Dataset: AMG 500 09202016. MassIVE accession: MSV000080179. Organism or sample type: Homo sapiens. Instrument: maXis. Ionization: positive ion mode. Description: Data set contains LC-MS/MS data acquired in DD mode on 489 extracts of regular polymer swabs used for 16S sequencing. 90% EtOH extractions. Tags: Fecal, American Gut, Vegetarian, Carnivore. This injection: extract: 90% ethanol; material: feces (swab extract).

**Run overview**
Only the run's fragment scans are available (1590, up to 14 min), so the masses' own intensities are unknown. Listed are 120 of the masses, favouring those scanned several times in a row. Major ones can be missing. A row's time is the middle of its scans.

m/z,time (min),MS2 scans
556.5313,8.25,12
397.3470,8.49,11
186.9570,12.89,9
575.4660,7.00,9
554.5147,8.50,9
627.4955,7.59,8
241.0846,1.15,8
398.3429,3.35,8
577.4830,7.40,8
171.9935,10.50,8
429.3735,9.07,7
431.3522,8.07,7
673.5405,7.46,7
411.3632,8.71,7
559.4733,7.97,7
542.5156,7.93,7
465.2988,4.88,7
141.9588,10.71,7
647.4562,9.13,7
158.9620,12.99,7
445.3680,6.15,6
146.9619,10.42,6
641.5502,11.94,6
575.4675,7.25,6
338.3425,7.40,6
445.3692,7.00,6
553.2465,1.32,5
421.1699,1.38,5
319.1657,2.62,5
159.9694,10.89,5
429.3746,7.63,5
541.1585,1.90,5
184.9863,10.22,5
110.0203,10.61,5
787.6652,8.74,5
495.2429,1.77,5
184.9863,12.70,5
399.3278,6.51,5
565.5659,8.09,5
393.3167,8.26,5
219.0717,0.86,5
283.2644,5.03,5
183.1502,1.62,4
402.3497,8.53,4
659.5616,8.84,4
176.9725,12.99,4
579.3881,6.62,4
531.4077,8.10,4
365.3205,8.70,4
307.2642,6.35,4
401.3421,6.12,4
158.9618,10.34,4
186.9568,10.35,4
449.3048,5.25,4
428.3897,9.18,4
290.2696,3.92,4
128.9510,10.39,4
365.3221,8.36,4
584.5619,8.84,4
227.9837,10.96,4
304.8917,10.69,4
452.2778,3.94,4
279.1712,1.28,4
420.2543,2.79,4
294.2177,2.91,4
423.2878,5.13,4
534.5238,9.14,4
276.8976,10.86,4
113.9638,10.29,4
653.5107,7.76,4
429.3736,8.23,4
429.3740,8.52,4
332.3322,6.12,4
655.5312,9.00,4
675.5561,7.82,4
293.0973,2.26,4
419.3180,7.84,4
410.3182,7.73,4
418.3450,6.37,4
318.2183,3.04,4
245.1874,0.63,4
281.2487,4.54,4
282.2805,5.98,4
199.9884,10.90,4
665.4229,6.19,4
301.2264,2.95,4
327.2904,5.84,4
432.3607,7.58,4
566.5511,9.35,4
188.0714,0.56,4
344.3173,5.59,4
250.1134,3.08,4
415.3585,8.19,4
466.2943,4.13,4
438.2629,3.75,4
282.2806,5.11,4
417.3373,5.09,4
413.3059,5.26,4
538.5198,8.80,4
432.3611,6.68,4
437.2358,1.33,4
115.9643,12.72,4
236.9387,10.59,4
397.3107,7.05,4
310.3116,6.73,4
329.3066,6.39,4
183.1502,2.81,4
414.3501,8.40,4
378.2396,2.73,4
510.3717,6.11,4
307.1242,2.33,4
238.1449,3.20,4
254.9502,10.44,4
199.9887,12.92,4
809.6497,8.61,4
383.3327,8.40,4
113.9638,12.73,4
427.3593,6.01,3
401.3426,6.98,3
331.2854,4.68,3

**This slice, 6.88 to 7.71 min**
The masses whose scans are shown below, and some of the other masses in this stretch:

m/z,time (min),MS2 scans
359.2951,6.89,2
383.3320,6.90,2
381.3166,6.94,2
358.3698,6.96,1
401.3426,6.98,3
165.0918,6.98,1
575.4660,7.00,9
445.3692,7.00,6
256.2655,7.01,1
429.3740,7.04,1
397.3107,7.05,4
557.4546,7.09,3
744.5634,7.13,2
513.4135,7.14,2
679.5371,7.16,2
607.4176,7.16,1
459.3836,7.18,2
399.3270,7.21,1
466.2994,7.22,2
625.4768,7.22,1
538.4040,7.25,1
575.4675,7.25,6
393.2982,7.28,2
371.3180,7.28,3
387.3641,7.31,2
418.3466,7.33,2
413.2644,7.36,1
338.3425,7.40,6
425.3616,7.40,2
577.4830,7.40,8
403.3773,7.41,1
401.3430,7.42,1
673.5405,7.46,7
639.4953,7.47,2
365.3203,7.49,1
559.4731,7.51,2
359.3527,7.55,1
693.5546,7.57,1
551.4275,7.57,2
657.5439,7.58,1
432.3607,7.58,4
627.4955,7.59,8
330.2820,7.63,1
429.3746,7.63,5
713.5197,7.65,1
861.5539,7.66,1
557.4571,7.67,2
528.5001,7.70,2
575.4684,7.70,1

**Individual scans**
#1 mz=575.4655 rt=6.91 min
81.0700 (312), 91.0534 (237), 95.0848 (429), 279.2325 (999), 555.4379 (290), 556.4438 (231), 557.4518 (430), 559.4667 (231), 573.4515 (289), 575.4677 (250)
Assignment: Best ion formula, uncertain: C36H63O5+. This scan alone may not settle the call.

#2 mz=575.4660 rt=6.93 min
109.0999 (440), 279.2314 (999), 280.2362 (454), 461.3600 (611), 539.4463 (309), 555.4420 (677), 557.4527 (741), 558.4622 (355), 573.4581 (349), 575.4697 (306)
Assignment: Best ion formula, uncertain: C36H63O5+. This scan alone may not settle the call.

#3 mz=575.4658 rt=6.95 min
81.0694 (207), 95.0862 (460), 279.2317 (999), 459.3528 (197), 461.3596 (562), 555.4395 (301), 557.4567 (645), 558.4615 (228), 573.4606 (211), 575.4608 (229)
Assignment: Best ion formula, uncertain: C36H63O5+. This scan alone may not settle the call. Confidence 0.86.
Peaks: 557.4567 = C36H61O4+; 279.2317 = C18H31O2+; 95.0862 = C7H11+; 81.0694 = C6H9+

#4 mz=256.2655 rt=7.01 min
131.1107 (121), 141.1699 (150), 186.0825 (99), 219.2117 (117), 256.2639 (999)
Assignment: Best ion formula, uncertain: C16H34NO+. This scan alone may not settle the call.

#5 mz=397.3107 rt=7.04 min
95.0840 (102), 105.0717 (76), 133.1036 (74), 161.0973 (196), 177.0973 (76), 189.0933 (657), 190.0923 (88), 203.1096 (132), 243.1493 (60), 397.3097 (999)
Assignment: Best ion formula, uncertain: C27H41O2+. This scan alone may not settle the call.

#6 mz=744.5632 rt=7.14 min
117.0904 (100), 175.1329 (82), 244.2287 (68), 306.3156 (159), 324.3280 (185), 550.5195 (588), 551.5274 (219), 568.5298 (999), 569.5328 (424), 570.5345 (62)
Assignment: Likely formula C41H77NO10 ([M+H]+, ion C41H78NO10+). Confidence 0.88. Class: Sphingolipids.
Peaks: 568.5298 = C35H70NO4+; 550.5195 = C35H68NO3+; 324.3280 = C21H42NO+; 306.3156 = C21H40N+; 244.2287 = C14H30NO2+; 175.1329 = C9H19O3+; 117.0904 = C6H13O2+

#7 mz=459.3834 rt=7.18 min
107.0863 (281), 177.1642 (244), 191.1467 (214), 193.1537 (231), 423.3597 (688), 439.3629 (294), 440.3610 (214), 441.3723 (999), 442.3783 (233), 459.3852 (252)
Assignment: The ion is C30H51O3+.

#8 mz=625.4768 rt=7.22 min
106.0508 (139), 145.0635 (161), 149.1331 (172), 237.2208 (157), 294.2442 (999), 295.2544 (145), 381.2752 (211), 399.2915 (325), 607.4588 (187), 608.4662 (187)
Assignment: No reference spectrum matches. No formula scored well. Fragments with one fitting formula: 149.1331 C11H17+, 106.0508 C3H8NO3+.

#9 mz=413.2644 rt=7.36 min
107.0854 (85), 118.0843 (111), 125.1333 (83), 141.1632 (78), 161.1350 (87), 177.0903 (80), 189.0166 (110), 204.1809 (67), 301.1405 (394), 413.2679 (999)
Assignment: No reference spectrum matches. No formula scored well. Fragments with one fitting formula: 141.1632 C10H21+, 125.1333 C9H17+, 107.0854 C8H11+.

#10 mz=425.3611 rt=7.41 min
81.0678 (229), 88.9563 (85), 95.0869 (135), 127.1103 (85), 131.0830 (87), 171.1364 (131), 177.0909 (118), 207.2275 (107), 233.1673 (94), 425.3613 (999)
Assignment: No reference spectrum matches. No formula scored well. Fragments with one fitting formula: 95.0869 C7H11+.

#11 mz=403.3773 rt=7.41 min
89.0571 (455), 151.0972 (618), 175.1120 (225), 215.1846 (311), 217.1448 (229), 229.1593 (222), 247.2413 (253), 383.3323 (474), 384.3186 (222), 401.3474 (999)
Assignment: Best ion formula, uncertain: C24H51O4+. This scan alone may not settle the call. Some main peaks are unassigned, so the spectrum may be mixed.

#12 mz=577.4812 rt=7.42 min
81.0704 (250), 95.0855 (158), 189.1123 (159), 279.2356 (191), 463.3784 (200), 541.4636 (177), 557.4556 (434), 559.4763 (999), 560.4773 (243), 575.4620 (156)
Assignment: Best ion formula, uncertain: C36H65O5+. This scan alone may not settle the call. Confidence 0.89.
Peaks: 559.4763 = C36H63O4+; 541.4636 = C36H61O3+; 463.3784 = C29H51O4+; 189.1123 = C9H17O4+; 95.0855 = C7H11+; 81.0704 = C6H9+

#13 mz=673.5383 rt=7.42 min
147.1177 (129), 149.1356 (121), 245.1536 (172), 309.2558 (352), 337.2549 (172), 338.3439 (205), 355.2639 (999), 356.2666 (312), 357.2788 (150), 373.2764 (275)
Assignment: Likely formula C42H72O6 ([M+H]+, ion C42H73O6+). Confidence 0.92. Class: Steroids and steroid derivatives.
Ranked candidates for C42H72O6 [M+H]+: CCCCCCC(O)CCCCCCCCCCC(=O)OC1CCC2(C)C(CCC3C2CC(=O)C2(C)C(C(C)CCC(=O)O)CCC32)C1 (in silico), p=0.09; CCCCCCCCC=CCCCCCCCC(=O)OC1CCC2(C)C(C1)CC(O)C1C2CC(O)C2(C)C(C(C)CCC(=O)O)CCC12, p=0.07; something else, p=0.84
Peaks: 373.2764 = C24H37O3+; 357.2788 = C24H37O2+; 355.2639 = C24H35O2+; 337.2549 = C24H33O+; 245.1536 = C16H21O2+; 147.1177 = C11H15+

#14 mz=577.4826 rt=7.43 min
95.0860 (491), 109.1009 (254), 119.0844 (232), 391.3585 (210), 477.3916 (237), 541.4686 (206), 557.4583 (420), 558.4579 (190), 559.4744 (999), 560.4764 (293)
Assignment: Best ion formula, uncertain: C36H65O5+.

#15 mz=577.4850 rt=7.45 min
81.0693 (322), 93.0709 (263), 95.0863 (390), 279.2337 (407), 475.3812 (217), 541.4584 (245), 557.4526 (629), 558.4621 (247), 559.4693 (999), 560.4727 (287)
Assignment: Best ion formula, uncertain: C36H65O5+.

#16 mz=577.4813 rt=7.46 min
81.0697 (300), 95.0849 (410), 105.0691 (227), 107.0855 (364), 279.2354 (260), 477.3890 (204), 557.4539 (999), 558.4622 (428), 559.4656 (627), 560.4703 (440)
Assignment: Best ion formula, uncertain: C36H65O5+. This scan alone may not settle the call.

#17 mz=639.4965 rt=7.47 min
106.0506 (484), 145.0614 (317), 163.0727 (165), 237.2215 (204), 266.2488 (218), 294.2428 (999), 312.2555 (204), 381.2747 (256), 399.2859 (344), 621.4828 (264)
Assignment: Likely formula C36H66N2O7 ([M+H]+, ion C36H67N2O7+). Confidence 0.91. Class: Carboxylic acids and derivatives.
Peaks: 621.4828 = C36H65N2O6+; 399.2859 = C21H39N2O5+; 381.2747 = C21H37N2O4+; 312.2555 = C18H34NO3+; 294.2428 = C18H32NO2+; 266.2488 = C17H32NO+; 237.2215 = C16H29O+; 163.0727 = C5H11N2O4+; 145.0614 = C5H9N2O3+; 106.0506 = C3H8NO3+

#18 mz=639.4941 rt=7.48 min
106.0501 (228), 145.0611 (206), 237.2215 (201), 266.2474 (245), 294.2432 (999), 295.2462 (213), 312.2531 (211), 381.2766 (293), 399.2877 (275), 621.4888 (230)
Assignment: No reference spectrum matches. Ranked ion formulas (unconfirmed): C36H67N2O7+ 0.09. Fragments with one fitting formula: 145.0611 C5H9N2O3+, 106.0501 C3H8NO3+.

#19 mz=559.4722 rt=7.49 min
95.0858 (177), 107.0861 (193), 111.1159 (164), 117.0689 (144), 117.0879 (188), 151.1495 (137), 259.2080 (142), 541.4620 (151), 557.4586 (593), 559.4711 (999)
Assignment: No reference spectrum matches. No formula scored well. Neutral losses: H2O to 541.4620. Fragments with one fitting formula: 151.1495 C11H19+, 107.0861 C8H11+, 95.0858 C7H11+.

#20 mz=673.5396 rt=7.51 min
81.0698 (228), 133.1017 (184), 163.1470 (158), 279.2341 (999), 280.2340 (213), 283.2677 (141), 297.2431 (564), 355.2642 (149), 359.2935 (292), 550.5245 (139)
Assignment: Tentatively CCCCCCCCC=CCCCCCCCC(=O)OC1CCC2(C)C(C1)CC(O)C1C2CC(O)C2(C)C(C(C)CCC(=O)O)CCC12 or a related isomer (C42H72O6, [M+H]+). This scan alone may not settle the call. Confidence 0.64.
Peaks: 359.2935 = C24H39O2+; 355.2642 = C24H35O2+; 297.2431 = C18H33O3+; 279.2341 = C18H31O2+; 133.1017 = C10H13+; 81.0698 = C6H9+

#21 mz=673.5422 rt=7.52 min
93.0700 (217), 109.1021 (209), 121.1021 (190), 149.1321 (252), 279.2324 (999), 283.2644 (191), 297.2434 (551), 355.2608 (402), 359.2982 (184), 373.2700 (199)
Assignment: Best ion formula, uncertain: C42H73O6+. Confidence 0.63.
Peaks: 297.2434 = C18H33O3+; 283.2644 = C18H35O2+; 279.2324 = C18H31O2+; 149.1321 = C11H17+; 121.1021 = C9H13+; 109.1021 = C8H13+; 93.0700 = C7H9+

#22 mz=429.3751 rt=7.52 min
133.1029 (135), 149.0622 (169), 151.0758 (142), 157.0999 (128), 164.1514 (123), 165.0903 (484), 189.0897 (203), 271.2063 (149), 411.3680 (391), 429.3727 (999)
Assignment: Best ion formula, uncertain: C29H49O2+.

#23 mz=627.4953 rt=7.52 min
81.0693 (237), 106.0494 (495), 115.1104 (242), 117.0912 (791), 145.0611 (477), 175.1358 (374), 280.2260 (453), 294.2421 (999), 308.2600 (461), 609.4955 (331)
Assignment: Tentatively NAGlySer 14:0/16:0, CCCCCCCCCCCCCC(=O)OC(CCCCCCCC)CCCCCCC(=O)NCC(=O)NC(CO)C(=O)O or a related isomer (C35H66N2O7, [M+H]+). This scan alone may not settle the call. Confidence 0.68.
Ranked candidates for C35H66N2O7 [M+H]+: NAGlySer 14:0/16:0, CCCCCCCCCCCCCC(=O)OC(CCCCCCCC)CCCCCCC(=O)NCC(=O)NC(CO)C(=O)O, p=0.31; CCCCCCCCCCCCCCC(=O)OC(CCCCCCC)CCCCCCC(=O)NCC(=O)NC(CO)C(=O)O, p=0.07; something else, p=0.62
Peaks: 308.2600 = C19H34NO2+; 294.2421 = C18H32NO2+; 175.1358 = C12H17N+•; 145.0611 = C5H9N2O3+; 117.0912 = C6H13O2+; 106.0494 = C3H8NO3+; 81.0693 = C6H9+

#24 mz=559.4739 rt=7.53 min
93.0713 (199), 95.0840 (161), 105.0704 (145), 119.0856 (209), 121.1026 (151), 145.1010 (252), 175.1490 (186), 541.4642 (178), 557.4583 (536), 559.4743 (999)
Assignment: Best ion formula, uncertain: C36H63O4+. This ion alone may not settle the call.

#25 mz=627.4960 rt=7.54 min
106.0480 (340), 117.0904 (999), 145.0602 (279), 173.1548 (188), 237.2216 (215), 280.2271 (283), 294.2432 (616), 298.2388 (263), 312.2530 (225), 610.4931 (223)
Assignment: Tentatively NAGlySer 14:0/16:0, CCCCCCCCCCCCCC(=O)OC(CCCCCCCC)CCCCCCC(=O)NCC(=O)NC(CO)C(=O)O or a related isomer (C35H66N2O7, [M+H]+). This scan alone may not settle the call. Confidence 0.69.
Ranked candidates for C35H66N2O7 [M+H]+: NAGlySer 14:0/16:0, CCCCCCCCCCCCCC(=O)OC(CCCCCCCC)CCCCCCC(=O)NCC(=O)NC(CO)C(=O)O, p=0.31; CCCCCCCCCCCCCCC(=O)OC(CCCCCCC)CCCCCCC(=O)NCC(=O)NC(CO)C(=O)O, p=0.07; something else, p=0.62
Peaks: 610.4931 = C35H66N2O6+•; 312.2530 = C18H34NO3+; 298.2388 = C17H32NO3+; 294.2432 = C18H32NO2+; 280.2271 = C17H30NO2+; 237.2216 = C16H29O+; 173.1548 = C10H21O2+; 117.0904 = C6H13O2+

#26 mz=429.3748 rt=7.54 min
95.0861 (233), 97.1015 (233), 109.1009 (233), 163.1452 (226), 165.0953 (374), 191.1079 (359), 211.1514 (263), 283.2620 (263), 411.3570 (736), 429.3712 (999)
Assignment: Best ion formula, uncertain: C29H49O2+. Some main peaks are unassigned, so the spectrum may be mixed.

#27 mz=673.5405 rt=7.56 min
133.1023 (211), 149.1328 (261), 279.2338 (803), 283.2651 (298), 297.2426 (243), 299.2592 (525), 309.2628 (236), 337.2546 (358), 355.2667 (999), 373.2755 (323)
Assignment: The ion is C42H73O6+. Confidence 0.92.
Peaks: 373.2755 = C24H37O3+; 337.2546 = C24H33O+; 299.2592 = C18H35O3+; 297.2426 = C18H33O3+; 283.2651 = C18H35O2+; 279.2338 = C18H31O2+; 149.1328 = C11H17+; 133.1023 = C10H13+

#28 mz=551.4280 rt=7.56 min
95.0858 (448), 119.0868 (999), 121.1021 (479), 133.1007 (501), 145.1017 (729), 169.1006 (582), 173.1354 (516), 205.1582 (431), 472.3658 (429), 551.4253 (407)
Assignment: Best ion formula, uncertain: C40H55O+. Confidence 0.69.
Peaks: 551.4253 = C40H55O+ precursor; 205.1582 = C14H21O+; 145.1017 = C11H13+; 133.1007 = C10H13+; 121.1021 = C9H13+; 119.0868 = C9H11+; 95.0858 = C7H11+

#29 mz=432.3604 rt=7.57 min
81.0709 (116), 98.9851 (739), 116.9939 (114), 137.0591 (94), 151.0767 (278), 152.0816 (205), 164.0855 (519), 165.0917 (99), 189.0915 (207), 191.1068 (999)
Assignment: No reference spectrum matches. No formula scored well. Fragments with one fitting formula: 152.0816 C7H10N3O+, 151.0767 C9H11O2+, 81.0709 C6H9+.

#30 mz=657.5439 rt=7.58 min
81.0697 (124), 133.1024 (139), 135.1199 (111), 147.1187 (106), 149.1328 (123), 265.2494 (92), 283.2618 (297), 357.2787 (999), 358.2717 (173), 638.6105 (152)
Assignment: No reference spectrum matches. No formula scored well. Fragments with one fitting formula: 149.1328 C11H17+, 133.1024 C10H13+, 81.0697 C6H9+.

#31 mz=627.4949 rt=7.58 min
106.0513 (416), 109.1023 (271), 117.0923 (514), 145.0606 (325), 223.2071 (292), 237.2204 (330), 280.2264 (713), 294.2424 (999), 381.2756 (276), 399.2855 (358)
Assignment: Likely formula C35H66N2O7 ([M+H]+, ion C35H67N2O7+). Confidence 0.95.
Ranked candidates for C35H66N2O7 [M+H]+: CCCCCCCCCCCCCCC(=O)OC(CCCCCCC)CCCCCCC(=O)NCC(=O)NC(CO)C(=O)O, p=0.07; NAGlySer 14:0/16:0, CCCCCCCCCCCCCC(=O)OC(CCCCCCCC)CCCCCCC(=O)NCC(=O)NC(CO)C(=O)O, p=0.03; CC(C)CCCCCCCCCCC(=O)OC(CCCCCCCCCCC(C)C)CC(=O)NCC(=O)NC(CO)C(=O)O (in silico), p=0.03; something else, p=0.87
Peaks: 399.2855 = C21H39N2O5+; 381.2756 = C21H37N2O4+; 294.2424 = C18H32NO2+; 280.2264 = C17H30NO2+; 223.2071 = C15H27O+; 145.0606 = C5H9N2O3+; 117.0923 = C6H13O2+; 109.1023 = C8H13+

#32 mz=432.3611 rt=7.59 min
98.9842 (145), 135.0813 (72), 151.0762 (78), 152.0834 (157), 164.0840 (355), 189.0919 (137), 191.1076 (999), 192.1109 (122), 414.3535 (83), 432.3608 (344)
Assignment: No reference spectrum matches. Ranked ion formulas (unconfirmed): C24H51NO3P+ 0.13. Fragments with one fitting formula: 135.0813 C9H11O+.

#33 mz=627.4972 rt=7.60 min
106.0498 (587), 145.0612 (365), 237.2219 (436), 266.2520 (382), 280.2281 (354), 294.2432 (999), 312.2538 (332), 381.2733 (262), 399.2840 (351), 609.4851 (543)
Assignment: Likely formula C35H66N2O7 ([M+H]+, ion C35H67N2O7+). Confidence 0.97. Class: Carboxylic acids and derivatives.
Ranked candidates for C35H66N2O7 [M+H]+: CCCCCCCCCCCCCCC(=O)OC(CCCCCCC)CCCCCCC(=O)NCC(=O)NC(CO)C(=O)O, p=0.07; NAGlySer 14:0/16:0, CCCCCCCCCCCCCC(=O)OC(CCCCCCCC)CCCCCCC(=O)NCC(=O)NC(CO)C(=O)O, p=0.03; CC(C)CCCCCCCCCCC(=O)OC(CCCCCCCCCCC(C)C)CC(=O)NCC(=O)NC(CO)C(=O)O (in silico), p=0.03; something else, p=0.87
Peaks: 609.4851 = C35H65N2O6+; 312.2538 = C18H34NO3+; 294.2432 = C18H32NO2+; 280.2281 = C17H30NO2+; 237.2219 = C16H29O+; 145.0612 = C5H9N2O3+; 106.0498 = C3H8NO3+

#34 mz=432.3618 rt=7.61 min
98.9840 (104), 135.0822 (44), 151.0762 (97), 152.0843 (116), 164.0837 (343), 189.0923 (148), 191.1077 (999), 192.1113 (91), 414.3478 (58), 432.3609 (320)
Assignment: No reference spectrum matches. Ranked ion formulas (unconfirmed): C24H51NO3P+ 0.23.

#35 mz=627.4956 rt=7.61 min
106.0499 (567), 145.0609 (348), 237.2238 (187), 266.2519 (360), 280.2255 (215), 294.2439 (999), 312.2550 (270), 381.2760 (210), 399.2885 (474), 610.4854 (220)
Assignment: Likely formula C35H66N2O7 ([M+H]+, ion C35H67N2O7+). Confidence 0.96.
Ranked candidates for C35H66N2O7 [M+H]+: CCCCCCCCCCCCCCC(=O)OC(CCCCCCC)CCCCCCC(=O)NCC(=O)NC(CO)C(=O)O, p=0.07; NAGlySer 14:0/16:0, CCCCCCCCCCCCCC(=O)OC(CCCCCCCC)CCCCCCC(=O)NCC(=O)NC(CO)C(=O)O, p=0.03; CC(C)CCCCCCCCCCC(=O)OC(CCCCCCCCCCC(C)C)CC(=O)NCC(=O)NC(CO)C(=O)O (in silico), p=0.03; something else, p=0.87
Peaks: 399.2885 = C21H39N2O5+; 381.2760 = C21H37N2O4+; 312.2550 = C18H34NO3+; 294.2439 = C18H32NO2+; 145.0609 = C5H9N2O3+; 106.0499 = C3H8NO3+

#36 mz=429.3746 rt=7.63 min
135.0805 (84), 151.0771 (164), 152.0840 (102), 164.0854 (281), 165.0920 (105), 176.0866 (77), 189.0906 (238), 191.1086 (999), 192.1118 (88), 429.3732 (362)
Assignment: The ion is C29H49O2+. This scan alone may not settle the call. Some main peaks are unassigned, so the spectrum may be mixed.

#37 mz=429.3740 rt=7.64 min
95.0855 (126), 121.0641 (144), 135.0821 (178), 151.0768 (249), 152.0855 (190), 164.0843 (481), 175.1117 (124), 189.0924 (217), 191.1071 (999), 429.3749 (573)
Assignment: The ion is C29H49O2+. This scan alone may not settle the call. Confidence 0.95.
Peaks: 429.3749 = C29H49O2+ precursor; 191.1071 = C12H15O2+; 189.0924 = C12H13O2+; 175.1117 = C12H15O+; 164.0843 = C10H12O2+•; 151.0768 = C9H11O2+; 95.0855 = C7H11+

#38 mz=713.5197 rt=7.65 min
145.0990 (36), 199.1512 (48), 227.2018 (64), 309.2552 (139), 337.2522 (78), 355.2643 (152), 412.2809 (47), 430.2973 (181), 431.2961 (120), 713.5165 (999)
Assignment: The ion is C38H74NaO10+. This ion alone may not settle the call. Confidence 0.93.
Peaks: 355.2643 = C24H35O2+; 227.2018 = C14H27O2+

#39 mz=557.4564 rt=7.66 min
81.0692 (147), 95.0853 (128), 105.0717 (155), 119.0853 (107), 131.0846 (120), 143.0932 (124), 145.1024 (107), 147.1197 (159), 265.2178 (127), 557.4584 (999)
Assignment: Best ion formula, uncertain: C36H61O4+.

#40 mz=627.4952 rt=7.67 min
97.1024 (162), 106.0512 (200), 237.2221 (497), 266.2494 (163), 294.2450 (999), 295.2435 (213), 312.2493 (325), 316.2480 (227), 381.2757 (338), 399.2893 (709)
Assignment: Likely NAGlySer 14:0/16:0, CCCCCCCCCCCCCC(=O)OC(CCCCCCCC)CCCCCCC(=O)NCC(=O)NC(CO)C(=O)O or a close isomer (C35H66N2O7, [M+H]+). Confidence 0.75.
Ranked candidates for C35H66N2O7 [M+H]+: NAGlySer 14:0/16:0, CCCCCCCCCCCCCC(=O)OC(CCCCCCCC)CCCCCCC(=O)NCC(=O)NC(CO)C(=O)O, p=0.43; CCCCCCCCCCCCCCC(=O)OC(CCCCCCC)CCCCCCC(=O)NCC(=O)NC(CO)C(=O)O, p=0.09; something else, p=0.48
Peaks: 399.2893 = C21H39N2O5+; 381.2757 = C21H37N2O4+; 316.2480 = C17H34NO4+; 295.2435 = C22H31+; 294.2450 = C18H32NO2+; 266.2494 = C17H32NO+; 237.2221 = C16H29O+; 106.0512 = C3H8NO3+; 97.1024 = C7H13+

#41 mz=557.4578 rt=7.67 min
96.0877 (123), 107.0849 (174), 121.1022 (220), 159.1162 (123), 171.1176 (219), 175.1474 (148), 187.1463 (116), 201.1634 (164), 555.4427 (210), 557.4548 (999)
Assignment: Best ion formula, uncertain: C36H61O4+.

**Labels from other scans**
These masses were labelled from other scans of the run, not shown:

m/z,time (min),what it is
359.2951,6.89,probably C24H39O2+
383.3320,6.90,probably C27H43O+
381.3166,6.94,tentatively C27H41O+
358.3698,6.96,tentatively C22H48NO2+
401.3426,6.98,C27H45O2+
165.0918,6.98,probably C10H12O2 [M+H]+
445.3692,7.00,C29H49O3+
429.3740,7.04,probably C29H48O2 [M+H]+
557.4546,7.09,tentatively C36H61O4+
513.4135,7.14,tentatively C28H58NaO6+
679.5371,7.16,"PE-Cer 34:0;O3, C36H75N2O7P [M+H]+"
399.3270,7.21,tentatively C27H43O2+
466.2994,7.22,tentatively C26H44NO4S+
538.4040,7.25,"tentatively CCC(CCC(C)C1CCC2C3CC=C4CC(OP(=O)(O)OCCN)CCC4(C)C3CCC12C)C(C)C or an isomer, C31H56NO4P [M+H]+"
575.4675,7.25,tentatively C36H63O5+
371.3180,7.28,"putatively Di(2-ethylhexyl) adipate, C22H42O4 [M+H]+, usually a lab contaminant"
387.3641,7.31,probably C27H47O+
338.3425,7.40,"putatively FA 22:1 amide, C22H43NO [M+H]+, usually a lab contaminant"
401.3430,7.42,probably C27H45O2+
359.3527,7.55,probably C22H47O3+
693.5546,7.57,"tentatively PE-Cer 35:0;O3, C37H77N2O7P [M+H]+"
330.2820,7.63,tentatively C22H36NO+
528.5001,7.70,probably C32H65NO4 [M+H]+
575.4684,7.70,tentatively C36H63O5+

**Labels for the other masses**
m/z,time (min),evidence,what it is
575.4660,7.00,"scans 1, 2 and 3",tentatively C36H63O5+
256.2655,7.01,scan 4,tentatively C16H34NO+
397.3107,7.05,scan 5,tentatively C27H41O2+
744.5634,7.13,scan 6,probably C41H77NO10 [M+H]+
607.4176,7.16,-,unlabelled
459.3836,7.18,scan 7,probably C30H51O3+
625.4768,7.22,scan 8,unlabelled
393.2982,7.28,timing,"probably [M+Na]+ of the molecule that gives 371.3180 (putatively Di(2-ethylhexyl) adipate), usually a lab contaminant"
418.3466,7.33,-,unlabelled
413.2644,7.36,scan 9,unlabelled
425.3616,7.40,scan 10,unlabelled
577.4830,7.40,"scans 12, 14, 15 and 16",tentatively C36H65O5+
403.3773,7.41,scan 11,tentatively C24H51O4+ (the spectrum may be mixed)
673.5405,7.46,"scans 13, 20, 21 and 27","tentatively CCCCCCCCC=CCCCCCCCC(=O)OC1CCC2(C)C(C1)CC(O)C1C2CC(O)C2(C)C(C(C)CCC(=O)O)CCC12 or an isomer, C42H72O6 [M+H]+"
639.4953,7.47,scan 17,probably C36H66N2O7 [M+H]+
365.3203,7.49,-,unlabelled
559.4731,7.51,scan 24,tentatively C36H63O4+
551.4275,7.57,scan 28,tentatively C40H55O+
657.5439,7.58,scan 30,unlabelled
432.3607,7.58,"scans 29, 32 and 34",unlabelled
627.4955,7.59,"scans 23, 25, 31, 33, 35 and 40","likely NAGlySer 14:0/16:0 or an isomer, C35H66N2O7 [M+H]+"
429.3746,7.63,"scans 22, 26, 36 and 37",tentatively C29H49O2+
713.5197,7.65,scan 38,probably C38H74NaO10+
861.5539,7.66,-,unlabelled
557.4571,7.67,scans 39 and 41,tentatively C36H61O4+

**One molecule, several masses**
- At 7.28 min, 2 masses probably come from one molecule, putatively Di(2-ethylhexyl) adipate (C22H42O4), usually a lab contaminant: 371.3180 [M+H]+ and 393.2982 [M+Na]+.